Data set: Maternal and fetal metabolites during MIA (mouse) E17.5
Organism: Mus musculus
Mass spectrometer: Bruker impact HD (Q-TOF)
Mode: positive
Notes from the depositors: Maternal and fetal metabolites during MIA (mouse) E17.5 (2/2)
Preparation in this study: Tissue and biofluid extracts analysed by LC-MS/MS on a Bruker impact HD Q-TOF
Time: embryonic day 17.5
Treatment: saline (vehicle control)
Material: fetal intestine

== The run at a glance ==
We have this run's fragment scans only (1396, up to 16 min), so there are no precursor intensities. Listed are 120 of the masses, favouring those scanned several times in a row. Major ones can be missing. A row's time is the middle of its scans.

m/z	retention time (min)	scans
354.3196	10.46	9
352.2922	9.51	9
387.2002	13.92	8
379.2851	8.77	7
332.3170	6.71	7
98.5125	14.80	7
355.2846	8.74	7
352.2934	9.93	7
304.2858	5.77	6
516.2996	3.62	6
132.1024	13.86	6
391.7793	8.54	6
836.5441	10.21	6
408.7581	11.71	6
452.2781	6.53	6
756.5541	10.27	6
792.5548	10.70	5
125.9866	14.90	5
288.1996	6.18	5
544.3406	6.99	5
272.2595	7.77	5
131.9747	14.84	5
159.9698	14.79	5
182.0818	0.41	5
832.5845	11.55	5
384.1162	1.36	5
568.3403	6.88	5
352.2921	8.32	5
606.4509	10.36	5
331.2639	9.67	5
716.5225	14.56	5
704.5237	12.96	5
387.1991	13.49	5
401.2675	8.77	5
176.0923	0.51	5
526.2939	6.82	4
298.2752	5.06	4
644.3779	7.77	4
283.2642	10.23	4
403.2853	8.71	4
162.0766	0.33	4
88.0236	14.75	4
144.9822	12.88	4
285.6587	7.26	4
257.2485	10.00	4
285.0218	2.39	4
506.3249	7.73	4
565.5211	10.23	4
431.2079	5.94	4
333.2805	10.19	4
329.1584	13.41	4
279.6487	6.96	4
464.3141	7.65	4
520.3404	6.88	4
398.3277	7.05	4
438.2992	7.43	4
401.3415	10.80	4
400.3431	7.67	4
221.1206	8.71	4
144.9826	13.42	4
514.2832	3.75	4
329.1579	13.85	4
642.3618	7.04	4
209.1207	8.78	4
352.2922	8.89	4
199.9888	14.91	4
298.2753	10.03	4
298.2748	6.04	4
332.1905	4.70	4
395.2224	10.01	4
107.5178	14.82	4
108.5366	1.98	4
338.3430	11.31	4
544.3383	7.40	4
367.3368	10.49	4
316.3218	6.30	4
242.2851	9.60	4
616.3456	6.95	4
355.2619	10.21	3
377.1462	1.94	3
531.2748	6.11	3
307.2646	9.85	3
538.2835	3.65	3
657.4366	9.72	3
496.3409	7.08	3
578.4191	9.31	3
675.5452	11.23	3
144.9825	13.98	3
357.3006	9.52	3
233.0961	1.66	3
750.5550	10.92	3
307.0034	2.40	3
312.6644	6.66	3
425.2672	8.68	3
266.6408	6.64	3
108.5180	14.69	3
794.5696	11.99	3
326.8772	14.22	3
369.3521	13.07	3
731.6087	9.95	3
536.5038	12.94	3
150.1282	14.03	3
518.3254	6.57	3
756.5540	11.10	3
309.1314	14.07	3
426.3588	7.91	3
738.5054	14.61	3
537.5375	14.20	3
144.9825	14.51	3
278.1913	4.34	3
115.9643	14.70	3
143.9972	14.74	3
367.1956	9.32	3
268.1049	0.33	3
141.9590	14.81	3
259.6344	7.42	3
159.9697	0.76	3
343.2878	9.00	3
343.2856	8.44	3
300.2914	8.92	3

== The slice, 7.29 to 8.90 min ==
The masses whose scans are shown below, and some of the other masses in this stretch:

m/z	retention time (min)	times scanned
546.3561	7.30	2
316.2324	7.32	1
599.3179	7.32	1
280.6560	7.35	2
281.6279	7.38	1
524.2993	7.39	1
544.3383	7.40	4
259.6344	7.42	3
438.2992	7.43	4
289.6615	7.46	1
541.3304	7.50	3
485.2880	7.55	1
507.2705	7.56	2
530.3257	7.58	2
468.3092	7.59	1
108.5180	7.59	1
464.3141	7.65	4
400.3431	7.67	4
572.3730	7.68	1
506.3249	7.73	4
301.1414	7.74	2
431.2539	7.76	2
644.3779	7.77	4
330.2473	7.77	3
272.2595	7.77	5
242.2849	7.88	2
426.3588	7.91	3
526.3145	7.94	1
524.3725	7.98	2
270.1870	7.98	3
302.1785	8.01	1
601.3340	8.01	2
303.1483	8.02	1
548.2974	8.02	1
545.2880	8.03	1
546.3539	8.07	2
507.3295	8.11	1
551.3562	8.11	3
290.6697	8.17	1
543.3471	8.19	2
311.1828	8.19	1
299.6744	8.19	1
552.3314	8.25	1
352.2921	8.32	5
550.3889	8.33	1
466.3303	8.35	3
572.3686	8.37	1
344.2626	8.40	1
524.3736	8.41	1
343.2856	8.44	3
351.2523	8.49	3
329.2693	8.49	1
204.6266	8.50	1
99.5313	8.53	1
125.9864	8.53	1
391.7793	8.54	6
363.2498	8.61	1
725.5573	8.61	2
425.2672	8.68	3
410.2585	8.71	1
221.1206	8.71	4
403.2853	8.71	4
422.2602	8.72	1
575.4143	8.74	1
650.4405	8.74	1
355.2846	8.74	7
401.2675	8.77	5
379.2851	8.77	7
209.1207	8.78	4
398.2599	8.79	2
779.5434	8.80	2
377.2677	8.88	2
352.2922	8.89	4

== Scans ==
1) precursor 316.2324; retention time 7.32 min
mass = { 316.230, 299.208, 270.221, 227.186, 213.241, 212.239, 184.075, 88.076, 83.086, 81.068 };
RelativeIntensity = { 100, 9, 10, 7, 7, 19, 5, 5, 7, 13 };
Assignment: Fragments with one fitting formula: 88.076 C4H10NO+, 83.086 C6H11+. No confident formula. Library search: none.

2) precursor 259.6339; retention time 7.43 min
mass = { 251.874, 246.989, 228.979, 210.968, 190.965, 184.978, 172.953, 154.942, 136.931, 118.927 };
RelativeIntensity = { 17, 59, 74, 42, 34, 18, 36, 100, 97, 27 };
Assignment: Reads as inorganic or metal-containing ion. Confidence 0.80.

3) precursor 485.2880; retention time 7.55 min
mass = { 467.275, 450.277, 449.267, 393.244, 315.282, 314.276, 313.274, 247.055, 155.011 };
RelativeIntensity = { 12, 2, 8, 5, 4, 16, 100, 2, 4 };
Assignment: C22H45O9P, seen as [M+H]+: LPG 16:0. Belongs to lysophosphatidylglycerol.
Fragment ions: 449.267 C22H42O7P+ loss of 2 H2O; 313.274 C19H37O3+; 155.011 C3H8O5P+

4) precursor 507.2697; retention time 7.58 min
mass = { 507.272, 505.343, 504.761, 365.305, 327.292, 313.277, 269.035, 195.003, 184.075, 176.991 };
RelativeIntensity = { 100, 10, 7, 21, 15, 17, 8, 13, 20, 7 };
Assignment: Comes out with scan 3, and together they fit one molecule, C22H45O9P, as [M+H]+ there and [M+Na]+ here. Going by this scan only: No confident formula. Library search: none.

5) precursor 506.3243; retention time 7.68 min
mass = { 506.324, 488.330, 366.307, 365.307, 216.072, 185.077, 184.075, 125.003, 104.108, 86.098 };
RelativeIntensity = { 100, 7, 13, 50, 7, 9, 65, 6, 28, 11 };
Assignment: Best ion formula, uncertain: C25H49NO7P+. Confidence 0.82. Likely class: Glycerophospholipids.
Fragment ions: 506.324 precursor; 365.307 C23H41O3+; 184.075 C12H10NO+; 104.108 C5H14NO+

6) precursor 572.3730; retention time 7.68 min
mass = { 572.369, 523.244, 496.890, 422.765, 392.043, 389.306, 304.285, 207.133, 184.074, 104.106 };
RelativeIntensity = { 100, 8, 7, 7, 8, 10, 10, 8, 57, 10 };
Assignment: Best ion formula, uncertain: C30H55NO7P+.

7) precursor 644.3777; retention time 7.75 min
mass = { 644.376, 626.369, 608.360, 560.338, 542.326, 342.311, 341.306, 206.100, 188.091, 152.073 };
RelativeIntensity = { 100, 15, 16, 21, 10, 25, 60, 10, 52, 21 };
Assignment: Ion C29H59NO12P+, likely [M+H]+ of C29H58NO12P; structure open. Confidence 0.92. Likely class: Glycerophospholipids.
Chance of each structure for C29H58NO12P [M+H]+: CCCCCCCCCCCCCCCCCC(=O)OCC(O)COP(=O)(O)OCCNCC1(O)OCC(O)C(O)C1O (0.18); CCCCCCCCCCCCCCCCCC(=O)OC(CO)COP(=O)(O)OCCNCC1(O)OCC(O)C(O)C1O (0.17); other (0.65)
Fragment ions: 644.376 precursor; 626.369 C29H57NO11P+ loss of H2O; 560.338 C28H51NO8P+; 542.326 C28H49NO7P+; 341.306 C21H41O3+; 188.091 C8H14NO4+

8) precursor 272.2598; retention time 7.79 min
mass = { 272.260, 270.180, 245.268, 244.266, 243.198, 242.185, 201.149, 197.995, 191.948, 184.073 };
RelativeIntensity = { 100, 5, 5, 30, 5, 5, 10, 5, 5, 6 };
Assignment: Best ion formula, uncertain: C16H34NO2+. A better scan would help confirm this.

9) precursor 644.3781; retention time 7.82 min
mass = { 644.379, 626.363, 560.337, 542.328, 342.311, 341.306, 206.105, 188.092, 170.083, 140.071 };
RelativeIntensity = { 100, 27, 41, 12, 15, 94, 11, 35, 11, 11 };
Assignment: Ion C29H59NO12P+, likely [M+H]+ of C29H58NO12P; structure open. Confidence 0.92. Likely class: Glycerophospholipids.
Chance of each structure for C29H58NO12P [M+H]+: CCCCCCCCCCCCCCCCCC(=O)OCC(O)COP(=O)(O)OCCNCC1(O)OCC(O)C(O)C1O (0.18); CCCCCCCCCCCCCCCCCC(=O)OC(CO)COP(=O)(O)OCCNCC1(O)OCC(O)C(O)C1O (0.17); other (0.65)
Fragment ions: 644.379 precursor; 560.337 C28H51NO8P+; 341.306 C21H41O3+; 188.092 C8H14NO4+; 140.071 C7H10NO2+

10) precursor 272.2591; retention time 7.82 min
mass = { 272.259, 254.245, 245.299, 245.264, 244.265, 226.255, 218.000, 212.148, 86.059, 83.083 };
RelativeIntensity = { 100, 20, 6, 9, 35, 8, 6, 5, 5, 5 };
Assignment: Best ion formula, uncertain: C16H34NO2+.

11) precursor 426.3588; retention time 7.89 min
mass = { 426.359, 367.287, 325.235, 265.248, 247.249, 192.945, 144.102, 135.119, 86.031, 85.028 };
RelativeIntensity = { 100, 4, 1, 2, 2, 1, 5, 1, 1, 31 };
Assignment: Lipid: CAR 18:1 (C25H47NO4, [M+H]+).
Fragment ions: 426.359 precursor; 144.102 C7H14NO2+; 85.028 C4H5O2+

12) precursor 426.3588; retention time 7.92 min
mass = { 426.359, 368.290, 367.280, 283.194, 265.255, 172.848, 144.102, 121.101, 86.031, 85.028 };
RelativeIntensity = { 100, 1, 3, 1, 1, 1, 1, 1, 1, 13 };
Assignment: Composition C25H48NO4+; not identified further. A better scan would help confirm this. Confidence 0.97.
Fragment ions: 426.359 precursor; 144.102 C7H14NO2+; 121.101 C9H13+; 85.028 C4H5O2+

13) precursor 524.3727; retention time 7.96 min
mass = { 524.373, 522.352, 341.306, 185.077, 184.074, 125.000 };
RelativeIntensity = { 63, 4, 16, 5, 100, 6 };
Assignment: Composition C26H55NO7P+; not identified further. Confidence 1.00. Likely class: Glycerophospholipids.
Fragment ions: 524.373 precursor; 341.306 C21H41O3+; 184.074 C5H15NO4P+; 125.000 C2H6O4P+

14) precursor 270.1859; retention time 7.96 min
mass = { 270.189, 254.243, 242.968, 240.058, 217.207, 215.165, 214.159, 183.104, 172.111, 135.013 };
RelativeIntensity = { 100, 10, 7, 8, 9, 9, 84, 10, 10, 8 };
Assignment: Candidate ion formulas, none certain: C18H24NO+, score 0.71. Top candidate: [M+H]+ of C18H23NO. Under C18H24NO+: assigned ions: 214.159 C15H20N+, 172.111 C12H14N+. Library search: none.

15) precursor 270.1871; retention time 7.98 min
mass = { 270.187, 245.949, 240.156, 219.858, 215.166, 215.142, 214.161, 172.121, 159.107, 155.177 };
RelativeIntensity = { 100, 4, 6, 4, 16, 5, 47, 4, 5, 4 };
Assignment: Composition C18H24NO+; not identified further. A better scan would help confirm this.

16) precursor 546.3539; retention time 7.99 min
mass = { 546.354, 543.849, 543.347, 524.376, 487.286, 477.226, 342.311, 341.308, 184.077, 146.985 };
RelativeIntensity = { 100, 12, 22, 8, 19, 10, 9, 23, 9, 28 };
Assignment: Tentatively the lipid LPC 18:0 or its isomer PC O-18:0 (C26H54NO7P, [M+Na]+).

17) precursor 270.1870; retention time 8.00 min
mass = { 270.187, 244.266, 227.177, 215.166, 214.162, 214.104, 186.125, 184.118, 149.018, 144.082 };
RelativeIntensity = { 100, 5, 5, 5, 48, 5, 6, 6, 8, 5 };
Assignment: Composition C18H24NO+; not identified further. A better scan would help confirm this.

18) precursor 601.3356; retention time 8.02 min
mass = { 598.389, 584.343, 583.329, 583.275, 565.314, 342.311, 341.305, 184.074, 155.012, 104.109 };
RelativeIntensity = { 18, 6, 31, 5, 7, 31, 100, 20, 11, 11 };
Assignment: Likely the lipid LPI 18:0 (C27H53O12P, [M+H]+). A better scan would help confirm this. Confidence 0.73.
Fragment ions: 565.314 C27H50O10P+ loss of 2 H2O; 341.305 C21H41O3+

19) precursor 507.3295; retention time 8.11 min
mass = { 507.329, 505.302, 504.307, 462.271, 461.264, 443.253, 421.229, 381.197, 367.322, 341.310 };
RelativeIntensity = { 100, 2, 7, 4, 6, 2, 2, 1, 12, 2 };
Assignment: Neutral losses: C2H7N to 462.271. No confident formula. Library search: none.

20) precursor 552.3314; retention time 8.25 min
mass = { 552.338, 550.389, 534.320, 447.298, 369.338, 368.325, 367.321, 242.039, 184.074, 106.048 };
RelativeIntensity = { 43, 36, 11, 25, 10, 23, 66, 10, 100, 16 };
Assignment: Tentatively the lipid LPS 20:1 (C26H50NO9P, [M+H]+). Confidence 0.56.
Fragment ions: 534.320 C26H49NO8P+ loss of H2O; 369.338 C23H45O3+; 367.321 C23H43O3+; 184.074 C5H15NO4P+

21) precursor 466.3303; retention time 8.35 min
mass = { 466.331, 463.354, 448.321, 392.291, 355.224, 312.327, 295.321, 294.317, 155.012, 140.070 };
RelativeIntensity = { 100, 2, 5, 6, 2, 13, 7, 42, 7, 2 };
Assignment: Ion C23H49NO6P+, likely [M+H]+ of C23H48NO6P; structure open. Confidence 0.94. Likely class: Glycerophospholipids.
Chance of each structure for C23H48NO6P [M+H]+: CCCCCCCCC=CCCCCCCCCNCCOP(=O)(O)OCC(O)CO (in silico) (0.09); other (0.91)
Fragment ions: 466.331 precursor; 448.321 C23H47NO5P+ loss of H2O; 392.291 C20H43NO4P+ loss of C3H6O2; 312.327 C20H42NO+; 294.317 C20H40N+

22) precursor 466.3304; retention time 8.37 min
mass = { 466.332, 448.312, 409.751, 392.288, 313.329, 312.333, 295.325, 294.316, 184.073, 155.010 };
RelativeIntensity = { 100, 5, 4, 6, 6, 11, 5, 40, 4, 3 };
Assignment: Likely the lipid LPE O-18:1 (C23H48NO6P, [M+H]+). Confidence 0.74.
Fragment ions: 466.332 precursor; 294.316 C20H40N+; 184.073 C5H15NO4P+; 155.010 C3H8O5P+

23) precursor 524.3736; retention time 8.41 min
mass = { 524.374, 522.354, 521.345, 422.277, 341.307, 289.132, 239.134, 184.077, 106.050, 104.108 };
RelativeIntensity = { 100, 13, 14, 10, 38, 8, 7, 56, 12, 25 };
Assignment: Composition C26H55NO7P+; not identified further.

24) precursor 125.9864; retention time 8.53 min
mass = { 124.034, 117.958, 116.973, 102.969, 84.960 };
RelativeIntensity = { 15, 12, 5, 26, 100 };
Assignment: Reads as inorganic or metal-containing ion. Confidence 0.65.

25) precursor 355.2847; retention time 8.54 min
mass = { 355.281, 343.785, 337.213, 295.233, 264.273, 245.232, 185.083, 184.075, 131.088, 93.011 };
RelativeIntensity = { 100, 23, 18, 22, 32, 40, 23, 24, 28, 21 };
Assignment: No confident formula. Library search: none.

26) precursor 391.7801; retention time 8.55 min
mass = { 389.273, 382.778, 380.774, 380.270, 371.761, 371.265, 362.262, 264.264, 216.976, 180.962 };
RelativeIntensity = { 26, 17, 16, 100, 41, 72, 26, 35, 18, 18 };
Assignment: No confident formula. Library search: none.

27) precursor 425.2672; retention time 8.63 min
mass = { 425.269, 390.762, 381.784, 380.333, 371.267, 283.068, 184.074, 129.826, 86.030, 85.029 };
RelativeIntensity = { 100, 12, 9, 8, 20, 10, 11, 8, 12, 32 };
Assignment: Fragments with one fitting formula: 85.029 C4H5O2+. No confident formula. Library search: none.

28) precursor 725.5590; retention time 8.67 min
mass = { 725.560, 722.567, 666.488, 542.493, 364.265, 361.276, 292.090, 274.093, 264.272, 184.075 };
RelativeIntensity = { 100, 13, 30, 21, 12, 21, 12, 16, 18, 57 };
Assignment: Best ion formula, uncertain: C41H78N2O6P+. Confidence 0.68.
Fragment ions: 725.560 precursor; 666.488 C38H69NO6P+ loss of C3H9N; 542.493 C36H64NO2+; 364.265 C25H34NO+; 184.075 C5H15NO4P+

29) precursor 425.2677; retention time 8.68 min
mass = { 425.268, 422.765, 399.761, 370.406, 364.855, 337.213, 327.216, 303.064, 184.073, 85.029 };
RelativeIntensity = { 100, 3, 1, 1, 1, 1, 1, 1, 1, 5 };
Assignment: Best ion formula, uncertain: C25H38NaO4+. Another ion of the same compound would help confirm this.

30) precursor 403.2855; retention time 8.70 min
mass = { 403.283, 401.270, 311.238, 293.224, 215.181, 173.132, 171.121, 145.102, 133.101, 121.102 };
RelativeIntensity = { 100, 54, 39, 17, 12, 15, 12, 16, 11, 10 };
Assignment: Best ion formula, uncertain: C25H39O4+.

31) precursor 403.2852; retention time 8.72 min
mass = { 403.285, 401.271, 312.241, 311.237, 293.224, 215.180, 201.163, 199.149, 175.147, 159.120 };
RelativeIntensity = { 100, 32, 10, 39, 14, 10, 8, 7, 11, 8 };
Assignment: Best ion formula, uncertain: C25H39O4+.

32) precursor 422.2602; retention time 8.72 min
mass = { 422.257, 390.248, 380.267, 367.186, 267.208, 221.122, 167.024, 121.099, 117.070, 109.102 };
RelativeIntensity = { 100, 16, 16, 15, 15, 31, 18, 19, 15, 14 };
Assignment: Fragments with one fitting formula: 117.070 C9H9+. No confident formula. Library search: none.

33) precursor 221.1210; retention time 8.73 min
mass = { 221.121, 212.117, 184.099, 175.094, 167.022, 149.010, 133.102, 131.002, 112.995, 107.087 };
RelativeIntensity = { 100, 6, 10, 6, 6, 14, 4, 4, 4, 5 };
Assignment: No confident formula. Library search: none.

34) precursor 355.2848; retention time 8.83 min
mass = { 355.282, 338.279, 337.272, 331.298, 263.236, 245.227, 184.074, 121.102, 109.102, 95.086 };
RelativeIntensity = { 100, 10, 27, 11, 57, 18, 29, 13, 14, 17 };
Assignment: Fragments with one fitting formula: 121.102 C9H13+, 95.086 C7H11+. No confident formula. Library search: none.

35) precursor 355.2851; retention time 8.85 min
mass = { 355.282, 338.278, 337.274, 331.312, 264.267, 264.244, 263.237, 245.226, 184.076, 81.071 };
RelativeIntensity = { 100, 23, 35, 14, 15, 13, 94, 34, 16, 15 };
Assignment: Neutral losses: H2O to 337.274. Candidate ion formulas, none certain: C21H39O4+, score 0.92. Top candidate: [M+H]+ of C21H38O4. Under C21H39O4+: peaks explained: 337.274 C21H37O3+, 263.237 C18H31O+, 245.226 C18H29+, 81.071 C6H9+. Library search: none.

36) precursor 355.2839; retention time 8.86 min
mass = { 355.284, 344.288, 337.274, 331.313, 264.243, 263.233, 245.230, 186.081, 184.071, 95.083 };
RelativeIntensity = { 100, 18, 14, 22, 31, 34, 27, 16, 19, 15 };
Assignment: Neutral losses: H2O to 337.274. No confident formula. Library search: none.

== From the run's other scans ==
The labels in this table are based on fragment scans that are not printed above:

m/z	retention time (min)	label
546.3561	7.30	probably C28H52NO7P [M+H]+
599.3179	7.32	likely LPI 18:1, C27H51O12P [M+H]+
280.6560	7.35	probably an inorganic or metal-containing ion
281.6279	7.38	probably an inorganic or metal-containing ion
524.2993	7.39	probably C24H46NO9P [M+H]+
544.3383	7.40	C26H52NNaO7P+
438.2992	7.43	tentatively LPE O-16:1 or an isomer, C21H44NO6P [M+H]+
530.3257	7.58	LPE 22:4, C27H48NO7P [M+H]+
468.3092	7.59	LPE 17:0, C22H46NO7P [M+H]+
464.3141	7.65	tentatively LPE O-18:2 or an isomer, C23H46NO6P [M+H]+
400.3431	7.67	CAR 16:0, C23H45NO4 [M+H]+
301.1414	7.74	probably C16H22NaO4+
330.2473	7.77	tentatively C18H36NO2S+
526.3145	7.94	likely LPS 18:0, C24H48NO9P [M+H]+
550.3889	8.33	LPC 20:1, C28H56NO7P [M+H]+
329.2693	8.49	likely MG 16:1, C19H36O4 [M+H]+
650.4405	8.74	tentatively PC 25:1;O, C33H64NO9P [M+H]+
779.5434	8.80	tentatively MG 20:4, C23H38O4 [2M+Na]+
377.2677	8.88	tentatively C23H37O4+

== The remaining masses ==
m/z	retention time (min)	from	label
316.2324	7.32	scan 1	no label
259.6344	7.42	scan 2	probably an inorganic or metal-containing ion
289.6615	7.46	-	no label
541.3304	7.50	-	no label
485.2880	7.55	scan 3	putatively LPG 16:0, C22H45O9P [M+H]+
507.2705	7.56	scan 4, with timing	probably [M+Na]+ of the molecule that gives 485.2880 (putatively LPG 16:0)
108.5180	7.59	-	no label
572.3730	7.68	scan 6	tentatively C30H55NO7P+
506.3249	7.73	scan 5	tentatively C25H49NO7P+
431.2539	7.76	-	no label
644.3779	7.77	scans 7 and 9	probably C29H58NO12P [M+H]+
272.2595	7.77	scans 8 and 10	tentatively C16H34NO2+
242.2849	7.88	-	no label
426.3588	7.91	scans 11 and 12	CAR 18:1, C25H47NO4 [M+H]+
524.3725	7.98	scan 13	C26H55NO7P+
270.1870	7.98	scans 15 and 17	probably C18H24NO+
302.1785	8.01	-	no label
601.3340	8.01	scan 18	likely LPI 18:0, C27H53O12P [M+H]+
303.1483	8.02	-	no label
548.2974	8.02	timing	probably [M+Na]+ of the molecule that gives 526.3145 (likely LPS 18:0)
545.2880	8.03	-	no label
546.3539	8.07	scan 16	tentatively LPC 18:0 or its isomer PC O-18:0, C26H54NO7P [M+Na]+
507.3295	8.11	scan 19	no label
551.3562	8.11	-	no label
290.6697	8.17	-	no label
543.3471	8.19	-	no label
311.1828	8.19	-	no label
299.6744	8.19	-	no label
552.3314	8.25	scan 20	tentatively LPS 20:1, C26H50NO9P [M+H]+
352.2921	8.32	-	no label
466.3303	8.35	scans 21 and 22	likely LPE O-18:1, C23H48NO6P [M+H]+
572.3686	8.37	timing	probably [M+Na]+ of the molecule that gives 550.3889 (LPC 20:1)
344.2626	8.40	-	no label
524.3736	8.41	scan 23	probably C26H55NO7P+
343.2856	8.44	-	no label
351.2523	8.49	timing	probably [M+Na]+ of the molecule that gives 329.2693 (likely MG 16:1)
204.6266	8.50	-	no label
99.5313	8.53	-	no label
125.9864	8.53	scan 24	probably an inorganic or metal-containing ion
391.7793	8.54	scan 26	no label
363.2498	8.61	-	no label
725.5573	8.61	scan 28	tentatively C41H78N2O6P+
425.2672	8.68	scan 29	tentatively C25H38NaO4+
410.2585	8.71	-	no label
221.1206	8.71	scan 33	no label
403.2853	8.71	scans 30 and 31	tentatively C25H39O4+
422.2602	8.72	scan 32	no label
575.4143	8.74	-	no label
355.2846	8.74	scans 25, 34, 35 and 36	no label
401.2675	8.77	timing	probably [M+Na]+ of the molecule that gives 779.5434 (tentatively MG 20:4)
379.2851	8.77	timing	probably [M+H]+ of the molecule that gives 779.5434 (tentatively MG 20:4)
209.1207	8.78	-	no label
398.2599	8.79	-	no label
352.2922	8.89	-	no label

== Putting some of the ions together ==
- At 7.55 min, 2 masses probably come from one molecule, putatively LPG 16:0 (C22H45O9P): 485.2880 [M+H]+ and 507.2705 [M+Na]+.
- At 7.94 min, 2 masses probably come from one molecule, likely LPS 18:0 (C24H48NO9P): 526.3145 [M+H]+ and 548.2974 [M+Na]+.
- At 8.33 min, 2 masses probably come from one molecule, LPC 20:1 (C28H56NO7P): 550.3889 [M+H]+ and 572.3686 [M+Na]+.
- At 8.49 min, 2 masses probably come from one molecule, likely MG 16:1 (C19H36O4): 329.2693 [M+H]+ and 351.2523 [M+Na]+.
- At 8.80 min, 3 masses probably come from one molecule, tentatively MG 20:4 (C23H38O4): 779.5434 [2M+Na]+, 379.2851 [M+H]+ and 401.2675 [M+Na]+.